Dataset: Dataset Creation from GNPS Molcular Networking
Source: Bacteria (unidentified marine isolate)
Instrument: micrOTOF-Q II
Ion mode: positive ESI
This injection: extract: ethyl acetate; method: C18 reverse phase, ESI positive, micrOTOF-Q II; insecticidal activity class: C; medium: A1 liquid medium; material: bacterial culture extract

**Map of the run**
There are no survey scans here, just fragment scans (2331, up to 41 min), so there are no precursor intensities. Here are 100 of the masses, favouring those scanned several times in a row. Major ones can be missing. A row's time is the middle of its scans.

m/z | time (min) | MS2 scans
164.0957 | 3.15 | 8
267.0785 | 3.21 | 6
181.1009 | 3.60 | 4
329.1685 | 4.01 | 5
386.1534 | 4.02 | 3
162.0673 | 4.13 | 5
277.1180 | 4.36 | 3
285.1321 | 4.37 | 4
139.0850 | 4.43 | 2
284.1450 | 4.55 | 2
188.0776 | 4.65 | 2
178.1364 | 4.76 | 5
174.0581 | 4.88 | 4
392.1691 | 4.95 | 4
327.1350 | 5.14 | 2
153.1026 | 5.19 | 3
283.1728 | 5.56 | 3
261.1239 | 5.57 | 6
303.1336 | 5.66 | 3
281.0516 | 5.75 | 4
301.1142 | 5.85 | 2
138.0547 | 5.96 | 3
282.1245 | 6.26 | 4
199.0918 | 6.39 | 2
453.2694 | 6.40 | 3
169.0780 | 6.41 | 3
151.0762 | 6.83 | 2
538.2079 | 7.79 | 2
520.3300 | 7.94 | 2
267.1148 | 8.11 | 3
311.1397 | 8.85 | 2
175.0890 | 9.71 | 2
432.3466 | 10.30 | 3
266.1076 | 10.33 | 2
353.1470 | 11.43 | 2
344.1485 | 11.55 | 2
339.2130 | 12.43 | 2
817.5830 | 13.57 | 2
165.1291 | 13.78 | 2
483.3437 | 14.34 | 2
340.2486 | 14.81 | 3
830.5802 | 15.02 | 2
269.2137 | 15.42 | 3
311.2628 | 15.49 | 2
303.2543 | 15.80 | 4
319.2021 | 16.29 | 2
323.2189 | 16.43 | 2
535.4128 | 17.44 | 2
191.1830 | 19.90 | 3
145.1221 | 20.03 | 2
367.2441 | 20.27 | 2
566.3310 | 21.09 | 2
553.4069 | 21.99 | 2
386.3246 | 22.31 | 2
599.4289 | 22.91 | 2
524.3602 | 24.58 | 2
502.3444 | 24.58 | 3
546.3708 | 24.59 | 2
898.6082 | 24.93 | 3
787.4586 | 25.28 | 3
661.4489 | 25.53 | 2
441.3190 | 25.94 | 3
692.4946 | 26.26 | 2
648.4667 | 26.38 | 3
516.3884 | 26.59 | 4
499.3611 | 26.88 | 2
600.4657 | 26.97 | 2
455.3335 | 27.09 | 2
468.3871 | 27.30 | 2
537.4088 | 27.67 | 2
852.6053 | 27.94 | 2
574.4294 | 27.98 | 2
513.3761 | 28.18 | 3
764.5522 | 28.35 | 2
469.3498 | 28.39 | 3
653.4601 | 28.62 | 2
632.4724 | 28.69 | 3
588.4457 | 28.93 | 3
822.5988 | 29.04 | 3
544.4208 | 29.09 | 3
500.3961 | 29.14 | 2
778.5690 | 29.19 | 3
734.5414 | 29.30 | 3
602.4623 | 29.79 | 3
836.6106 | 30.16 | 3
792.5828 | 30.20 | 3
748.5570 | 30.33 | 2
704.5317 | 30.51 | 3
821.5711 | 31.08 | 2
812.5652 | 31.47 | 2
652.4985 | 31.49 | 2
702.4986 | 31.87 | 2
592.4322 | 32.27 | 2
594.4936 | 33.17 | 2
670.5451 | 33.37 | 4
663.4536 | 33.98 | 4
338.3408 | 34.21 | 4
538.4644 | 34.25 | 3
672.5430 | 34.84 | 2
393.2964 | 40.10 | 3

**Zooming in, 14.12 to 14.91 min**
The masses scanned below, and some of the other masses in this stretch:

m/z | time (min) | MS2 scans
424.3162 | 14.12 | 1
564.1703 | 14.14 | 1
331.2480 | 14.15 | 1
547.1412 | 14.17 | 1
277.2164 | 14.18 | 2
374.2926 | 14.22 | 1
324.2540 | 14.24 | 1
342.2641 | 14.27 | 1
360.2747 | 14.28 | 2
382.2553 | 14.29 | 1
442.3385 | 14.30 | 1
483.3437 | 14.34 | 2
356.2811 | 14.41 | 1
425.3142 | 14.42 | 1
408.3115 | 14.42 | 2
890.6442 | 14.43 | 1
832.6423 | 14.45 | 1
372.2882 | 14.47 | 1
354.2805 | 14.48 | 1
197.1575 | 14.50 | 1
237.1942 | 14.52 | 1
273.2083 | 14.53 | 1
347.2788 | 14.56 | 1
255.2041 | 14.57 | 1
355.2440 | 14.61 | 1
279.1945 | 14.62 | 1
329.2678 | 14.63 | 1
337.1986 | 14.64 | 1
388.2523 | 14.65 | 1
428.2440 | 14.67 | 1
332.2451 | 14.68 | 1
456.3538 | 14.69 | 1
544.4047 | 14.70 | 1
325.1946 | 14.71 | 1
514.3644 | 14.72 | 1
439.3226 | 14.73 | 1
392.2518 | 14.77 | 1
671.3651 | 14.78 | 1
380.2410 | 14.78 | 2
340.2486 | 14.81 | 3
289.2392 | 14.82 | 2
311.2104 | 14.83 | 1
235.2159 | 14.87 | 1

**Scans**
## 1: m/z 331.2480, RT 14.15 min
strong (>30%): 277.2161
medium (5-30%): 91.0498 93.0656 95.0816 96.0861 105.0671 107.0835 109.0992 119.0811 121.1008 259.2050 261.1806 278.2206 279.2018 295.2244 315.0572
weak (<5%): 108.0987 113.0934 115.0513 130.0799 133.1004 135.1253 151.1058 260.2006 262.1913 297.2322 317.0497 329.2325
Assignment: Likely formula C18H34O5 ([M+H]+, ion C18H35O5+). (p = 0.84). Likely class: Fatty Acyls.
Peaks:
  295.2244 C18H31O3+
  277.2161 C18H29O2+
  261.1806 C17H25O2+
  259.2050 C18H27O+
  121.1008 C9H13+
  109.0992 C8H13+
  107.0835 C8H11+

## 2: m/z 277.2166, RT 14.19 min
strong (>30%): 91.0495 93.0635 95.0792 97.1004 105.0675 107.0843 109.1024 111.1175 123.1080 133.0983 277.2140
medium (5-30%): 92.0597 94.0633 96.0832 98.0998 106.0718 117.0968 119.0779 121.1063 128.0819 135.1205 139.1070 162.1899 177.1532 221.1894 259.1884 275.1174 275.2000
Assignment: Tentative composition C18H29O2+. This scan alone may not settle the call. Some main peaks are unassigned, so the spectrum may be mixed.

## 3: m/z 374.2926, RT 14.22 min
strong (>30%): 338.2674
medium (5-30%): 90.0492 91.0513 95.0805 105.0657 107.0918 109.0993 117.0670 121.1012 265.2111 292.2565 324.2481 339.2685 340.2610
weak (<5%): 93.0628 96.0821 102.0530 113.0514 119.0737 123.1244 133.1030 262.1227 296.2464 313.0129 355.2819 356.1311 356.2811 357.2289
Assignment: Mass differences fit 2 H2O to 338.2674. Tentative formulas, best first: C20H40NO5+, score 0.67. If right, neutral C20H39NO5, [M+H]+. If C20H40NO5+: fragments: 356.2811 C20H38NO4+, 338.2674 C20H36NO3+, 324.2481 C19H34NO3+, 121.1012 C9H13+, 109.0993 C8H13+, 96.0821 C6H10N+.

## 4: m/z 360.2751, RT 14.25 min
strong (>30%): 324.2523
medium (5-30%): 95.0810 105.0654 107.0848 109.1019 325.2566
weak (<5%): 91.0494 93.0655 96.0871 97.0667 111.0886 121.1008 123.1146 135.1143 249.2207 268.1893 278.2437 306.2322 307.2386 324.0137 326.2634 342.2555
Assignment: Likely formula C19H37NO5 ([M+H]+, ion C19H38NO5+). (p = 0.75).
Peaks:
  324.2523 C19H34NO3+
  278.2437 C18H32NO+
  109.1019 C8H13+
  107.0848 C8H11+

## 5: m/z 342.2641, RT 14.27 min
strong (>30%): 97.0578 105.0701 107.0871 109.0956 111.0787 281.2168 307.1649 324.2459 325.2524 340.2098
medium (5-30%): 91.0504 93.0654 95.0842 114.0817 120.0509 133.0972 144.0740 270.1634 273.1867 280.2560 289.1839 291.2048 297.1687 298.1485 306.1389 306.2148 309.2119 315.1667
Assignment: Tentative composition C19H36NO4+.

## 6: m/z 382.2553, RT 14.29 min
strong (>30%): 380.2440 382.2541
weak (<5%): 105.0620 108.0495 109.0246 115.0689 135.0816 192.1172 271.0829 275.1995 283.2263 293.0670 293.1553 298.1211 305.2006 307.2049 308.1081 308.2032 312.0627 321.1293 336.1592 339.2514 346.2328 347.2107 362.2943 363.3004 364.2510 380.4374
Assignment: Comes out with scan 4, and the two masses fit one molecule, C19H37NO5, as [M+H]+ there and [M+Na]+ here. The ion is then C19H37NNaO5+.

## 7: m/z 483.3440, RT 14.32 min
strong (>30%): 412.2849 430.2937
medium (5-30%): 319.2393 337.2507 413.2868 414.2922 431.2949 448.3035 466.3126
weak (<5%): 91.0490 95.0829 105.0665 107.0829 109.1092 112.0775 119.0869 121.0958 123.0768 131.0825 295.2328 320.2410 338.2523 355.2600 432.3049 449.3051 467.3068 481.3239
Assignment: glycocholic acid, CC(CCC(=O)NCC(=O)O)C1CCC2C3C(O)CC4CC(O)CCC4(C)C3CC(O)C12C or a close isomer (C26H43NO6, [M+NH4]+). (p = 1.00). Likely class: Steroids and steroid derivatives.
Structure candidates for C26H43NO6 [M+NH4]+, most likely first:
  glycocholic acid, CC(CCC(=O)NCC(=O)O)C1CCC2C3C(O)CC4CC(O)CCC4(C)C3CC(O)C12C, p=36%
  CC(CCC(=O)NCC(=O)O)C1CCC2C3(O)CCC4CC(O)CCC4(C)C3CC(O)C12C, p=15%
  glycohyocholic acid, CC(CCC(=O)NCC(=O)O)C1CCC2C3C(O)C(O)C4CC(O)CCC4(C)C3CCC12C, p=13%
  CC(CCC(=O)NCC(=O)O)C1CCC2C3CC(O)C4CC(O)CCC4(C)C3CC(O)C12C, p=12%
  not listed, p=24%
Peaks:
  466.3126 C26H44NO6+
  448.3035 C26H42NO5+
  430.2937 C26H40NO4+
  412.2849 C26H38NO3+
  105.0665 C3H9N2O2+

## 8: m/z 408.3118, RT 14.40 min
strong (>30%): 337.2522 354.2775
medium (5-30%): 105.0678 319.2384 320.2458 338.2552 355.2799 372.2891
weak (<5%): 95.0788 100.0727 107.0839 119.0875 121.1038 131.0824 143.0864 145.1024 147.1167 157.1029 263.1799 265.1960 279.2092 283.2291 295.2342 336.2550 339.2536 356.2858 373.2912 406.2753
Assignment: Likely formula C24H41NO4 ([M+H]+, ion C24H42NO4+). (p = 0.99).
Structure candidates for C24H41NO4 [M+H]+, most likely first:
  CC(CCC(N)=O)C1CCC2C3C(O)CC4CC(O)CCC4(C)C3CC(O)C12C, p=20%
  CC(CCC(N)=O)C1CCC2C3C(O)C(O)C4CC(O)CCC4(C)C3CCC12C (in silico), p=3%
  not listed, p=77%
Peaks:
  372.2891 C24H38NO2+
  354.2775 C24H36NO+
  337.2522 C24H33O+
  319.2384 C24H31+
  107.0839 C8H11+
  105.0678 C8H9+

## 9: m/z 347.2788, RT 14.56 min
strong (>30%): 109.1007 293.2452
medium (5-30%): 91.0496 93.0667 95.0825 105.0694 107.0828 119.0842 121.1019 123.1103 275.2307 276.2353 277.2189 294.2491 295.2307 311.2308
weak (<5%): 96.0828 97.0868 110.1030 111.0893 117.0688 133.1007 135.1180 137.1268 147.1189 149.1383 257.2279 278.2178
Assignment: Likely formula C19H38O5 ([M+H]+, ion C19H39O5+). (p = 0.77).
Peaks:
  293.2452 C19H33O2+
  257.2279 C19H29+
  121.1019 C9H13+
  119.0842 C9H11+
  109.1007 C8H13+
  105.0694 C8H9+

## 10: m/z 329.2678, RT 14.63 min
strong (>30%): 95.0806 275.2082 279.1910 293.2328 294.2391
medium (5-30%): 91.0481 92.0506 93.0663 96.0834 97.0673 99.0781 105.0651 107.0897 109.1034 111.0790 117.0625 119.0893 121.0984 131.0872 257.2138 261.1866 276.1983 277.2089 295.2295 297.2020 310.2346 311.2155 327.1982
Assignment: Tentative composition C19H37O4+. This ion alone may not settle the call. Some main peaks are unassigned, so the spectrum may be mixed.

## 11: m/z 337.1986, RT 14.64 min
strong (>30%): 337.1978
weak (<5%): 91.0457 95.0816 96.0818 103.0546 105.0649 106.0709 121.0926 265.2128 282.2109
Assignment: Tentative composition C17H30NaO5+. This ion alone may not settle the call.

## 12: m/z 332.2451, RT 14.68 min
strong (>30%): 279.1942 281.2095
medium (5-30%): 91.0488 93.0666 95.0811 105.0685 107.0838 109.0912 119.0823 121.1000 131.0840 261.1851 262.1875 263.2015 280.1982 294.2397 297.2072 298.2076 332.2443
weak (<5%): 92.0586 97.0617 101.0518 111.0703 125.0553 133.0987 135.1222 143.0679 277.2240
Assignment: Tentative composition C17H34NO5+. This scan alone may not settle the call. (p = 0.87).
Peaks:
  332.2443 precursor
  297.2072 C17H29O4+
  279.1942 C17H27O3+
  261.1851 C17H25O2+
  143.0679 C7H11O3+
  131.0840 C10H11+
  121.1000 C9H13+
  107.0838 C8H11+
  105.0685 C8H9+

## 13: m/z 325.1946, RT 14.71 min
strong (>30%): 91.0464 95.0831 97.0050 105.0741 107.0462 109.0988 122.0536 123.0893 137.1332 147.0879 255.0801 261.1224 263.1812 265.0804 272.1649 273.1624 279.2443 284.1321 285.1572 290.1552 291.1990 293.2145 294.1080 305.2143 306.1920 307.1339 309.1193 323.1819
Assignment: Mass differences fit H2O + NH3 to 290.1552. Fragments with one fitting formula: 137.1332 C10H17+.

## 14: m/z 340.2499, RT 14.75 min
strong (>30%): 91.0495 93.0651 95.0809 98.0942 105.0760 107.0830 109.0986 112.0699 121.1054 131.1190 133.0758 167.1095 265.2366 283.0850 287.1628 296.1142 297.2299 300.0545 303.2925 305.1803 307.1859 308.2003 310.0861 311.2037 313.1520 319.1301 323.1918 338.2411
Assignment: Fragments with one fitting formula: 131.1190 C6H15N2O+, 98.0942 C6H12N+.

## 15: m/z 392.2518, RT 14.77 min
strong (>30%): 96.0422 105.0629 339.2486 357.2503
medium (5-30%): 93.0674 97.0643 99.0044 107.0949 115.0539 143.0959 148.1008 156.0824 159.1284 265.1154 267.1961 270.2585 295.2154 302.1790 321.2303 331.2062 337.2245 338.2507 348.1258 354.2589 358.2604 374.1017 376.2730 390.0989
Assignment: Mass differences fit H2S to 358.2604.

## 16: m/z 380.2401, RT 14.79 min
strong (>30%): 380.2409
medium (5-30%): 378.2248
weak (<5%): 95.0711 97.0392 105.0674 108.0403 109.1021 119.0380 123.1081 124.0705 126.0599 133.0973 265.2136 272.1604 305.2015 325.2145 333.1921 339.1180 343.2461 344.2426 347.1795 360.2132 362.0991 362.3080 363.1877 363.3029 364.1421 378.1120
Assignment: Fragments with one fitting formula: 109.1021 C8H13+.

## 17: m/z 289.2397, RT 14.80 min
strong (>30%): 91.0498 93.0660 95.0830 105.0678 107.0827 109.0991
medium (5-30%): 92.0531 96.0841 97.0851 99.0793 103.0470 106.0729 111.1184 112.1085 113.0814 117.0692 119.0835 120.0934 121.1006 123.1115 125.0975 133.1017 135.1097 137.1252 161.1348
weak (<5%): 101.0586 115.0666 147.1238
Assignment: Likely formula C16H32O4 ([M+H]+, ion C16H33O4+). Some main peaks are unassigned, so the spectrum may be mixed.

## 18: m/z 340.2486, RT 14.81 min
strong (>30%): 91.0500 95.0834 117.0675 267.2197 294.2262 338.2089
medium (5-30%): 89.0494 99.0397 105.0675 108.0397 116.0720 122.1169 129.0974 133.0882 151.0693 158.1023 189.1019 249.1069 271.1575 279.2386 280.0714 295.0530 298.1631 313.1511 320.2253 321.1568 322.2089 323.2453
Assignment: Unassigned.

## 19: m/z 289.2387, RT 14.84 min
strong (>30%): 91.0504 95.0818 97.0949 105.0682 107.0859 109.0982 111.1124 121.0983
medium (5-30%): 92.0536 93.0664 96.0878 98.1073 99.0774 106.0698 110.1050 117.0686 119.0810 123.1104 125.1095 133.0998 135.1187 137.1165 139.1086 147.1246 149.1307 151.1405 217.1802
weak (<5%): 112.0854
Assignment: Likely formula C16H32O4 ([M+H]+, ion C16H33O4+). Some main peaks are unassigned, so the spectrum may be mixed.

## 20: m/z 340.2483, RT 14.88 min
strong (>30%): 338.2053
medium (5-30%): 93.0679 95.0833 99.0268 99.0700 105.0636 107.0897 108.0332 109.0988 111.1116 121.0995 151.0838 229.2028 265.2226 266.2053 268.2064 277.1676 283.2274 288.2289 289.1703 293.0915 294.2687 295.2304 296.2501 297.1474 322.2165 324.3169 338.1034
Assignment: Tentative composition C19H34NO4+. Some main peaks are unassigned, so the spectrum may be mixed.

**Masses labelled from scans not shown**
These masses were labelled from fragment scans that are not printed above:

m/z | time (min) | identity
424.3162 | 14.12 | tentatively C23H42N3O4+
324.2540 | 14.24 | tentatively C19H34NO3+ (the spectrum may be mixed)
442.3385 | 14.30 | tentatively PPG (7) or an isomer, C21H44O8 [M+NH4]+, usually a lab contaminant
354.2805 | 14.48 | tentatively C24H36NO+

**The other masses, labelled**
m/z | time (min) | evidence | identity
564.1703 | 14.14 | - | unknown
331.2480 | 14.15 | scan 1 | probably C18H34O5 [M+H]+
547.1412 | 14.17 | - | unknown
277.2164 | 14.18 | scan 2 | tentatively C18H29O2+ (the spectrum may be mixed)
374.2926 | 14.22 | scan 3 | unknown
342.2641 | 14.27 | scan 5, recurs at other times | tentatively C19H36NO4+ (perhaps background, or a peak's tail)
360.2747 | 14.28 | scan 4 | probably C19H37NO5 [M+H]+
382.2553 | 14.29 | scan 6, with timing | probably [M+Na]+ of the molecule that gives 360.2747 (C19H37NO5)
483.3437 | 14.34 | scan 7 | glycocholic acid or an isomer, C26H43NO6 [M+NH4]+
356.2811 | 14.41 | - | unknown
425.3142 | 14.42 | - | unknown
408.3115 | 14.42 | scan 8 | probably C24H41NO4 [M+H]+
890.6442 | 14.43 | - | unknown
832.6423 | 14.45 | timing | probably [2M+NH4]+ of the molecule that gives 408.3115 (C24H41NO4)
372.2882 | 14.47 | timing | probably [M+H-2H2O]+ of the molecule that gives 408.3115 (C24H41NO4)
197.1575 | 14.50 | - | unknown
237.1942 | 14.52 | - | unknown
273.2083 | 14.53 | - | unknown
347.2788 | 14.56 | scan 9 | probably C19H38O5 [M+H]+
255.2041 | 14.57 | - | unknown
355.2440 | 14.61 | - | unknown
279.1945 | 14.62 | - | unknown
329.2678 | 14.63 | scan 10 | tentatively C19H37O4+ (the spectrum may be mixed)
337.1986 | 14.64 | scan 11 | tentatively C17H30NaO5+
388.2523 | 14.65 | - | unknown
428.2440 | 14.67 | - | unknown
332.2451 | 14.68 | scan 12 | tentatively C17H34NO5+
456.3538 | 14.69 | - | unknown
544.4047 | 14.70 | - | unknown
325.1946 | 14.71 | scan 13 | unknown
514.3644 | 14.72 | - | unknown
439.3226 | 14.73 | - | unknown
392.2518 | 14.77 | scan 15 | unknown
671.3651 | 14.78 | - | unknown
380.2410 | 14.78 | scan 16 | unknown
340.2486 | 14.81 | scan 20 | tentatively C19H34NO4+ (the spectrum may be mixed)
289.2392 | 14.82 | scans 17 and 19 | probably C16H32O4 [M+H]+ (the spectrum may be mixed)
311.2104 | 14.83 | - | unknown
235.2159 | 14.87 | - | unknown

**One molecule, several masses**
- At 14.28 min, 2 masses probably come from one molecule, C19H37NO5: 360.2747 [M+H]+ and 382.2553 [M+Na]+.
- At 14.42 min, 3 masses probably come from one molecule, C24H41NO4: 408.3115 [M+H]+, 372.2882 [M+H-2H2O]+ and 832.6423 [2M+NH4]+.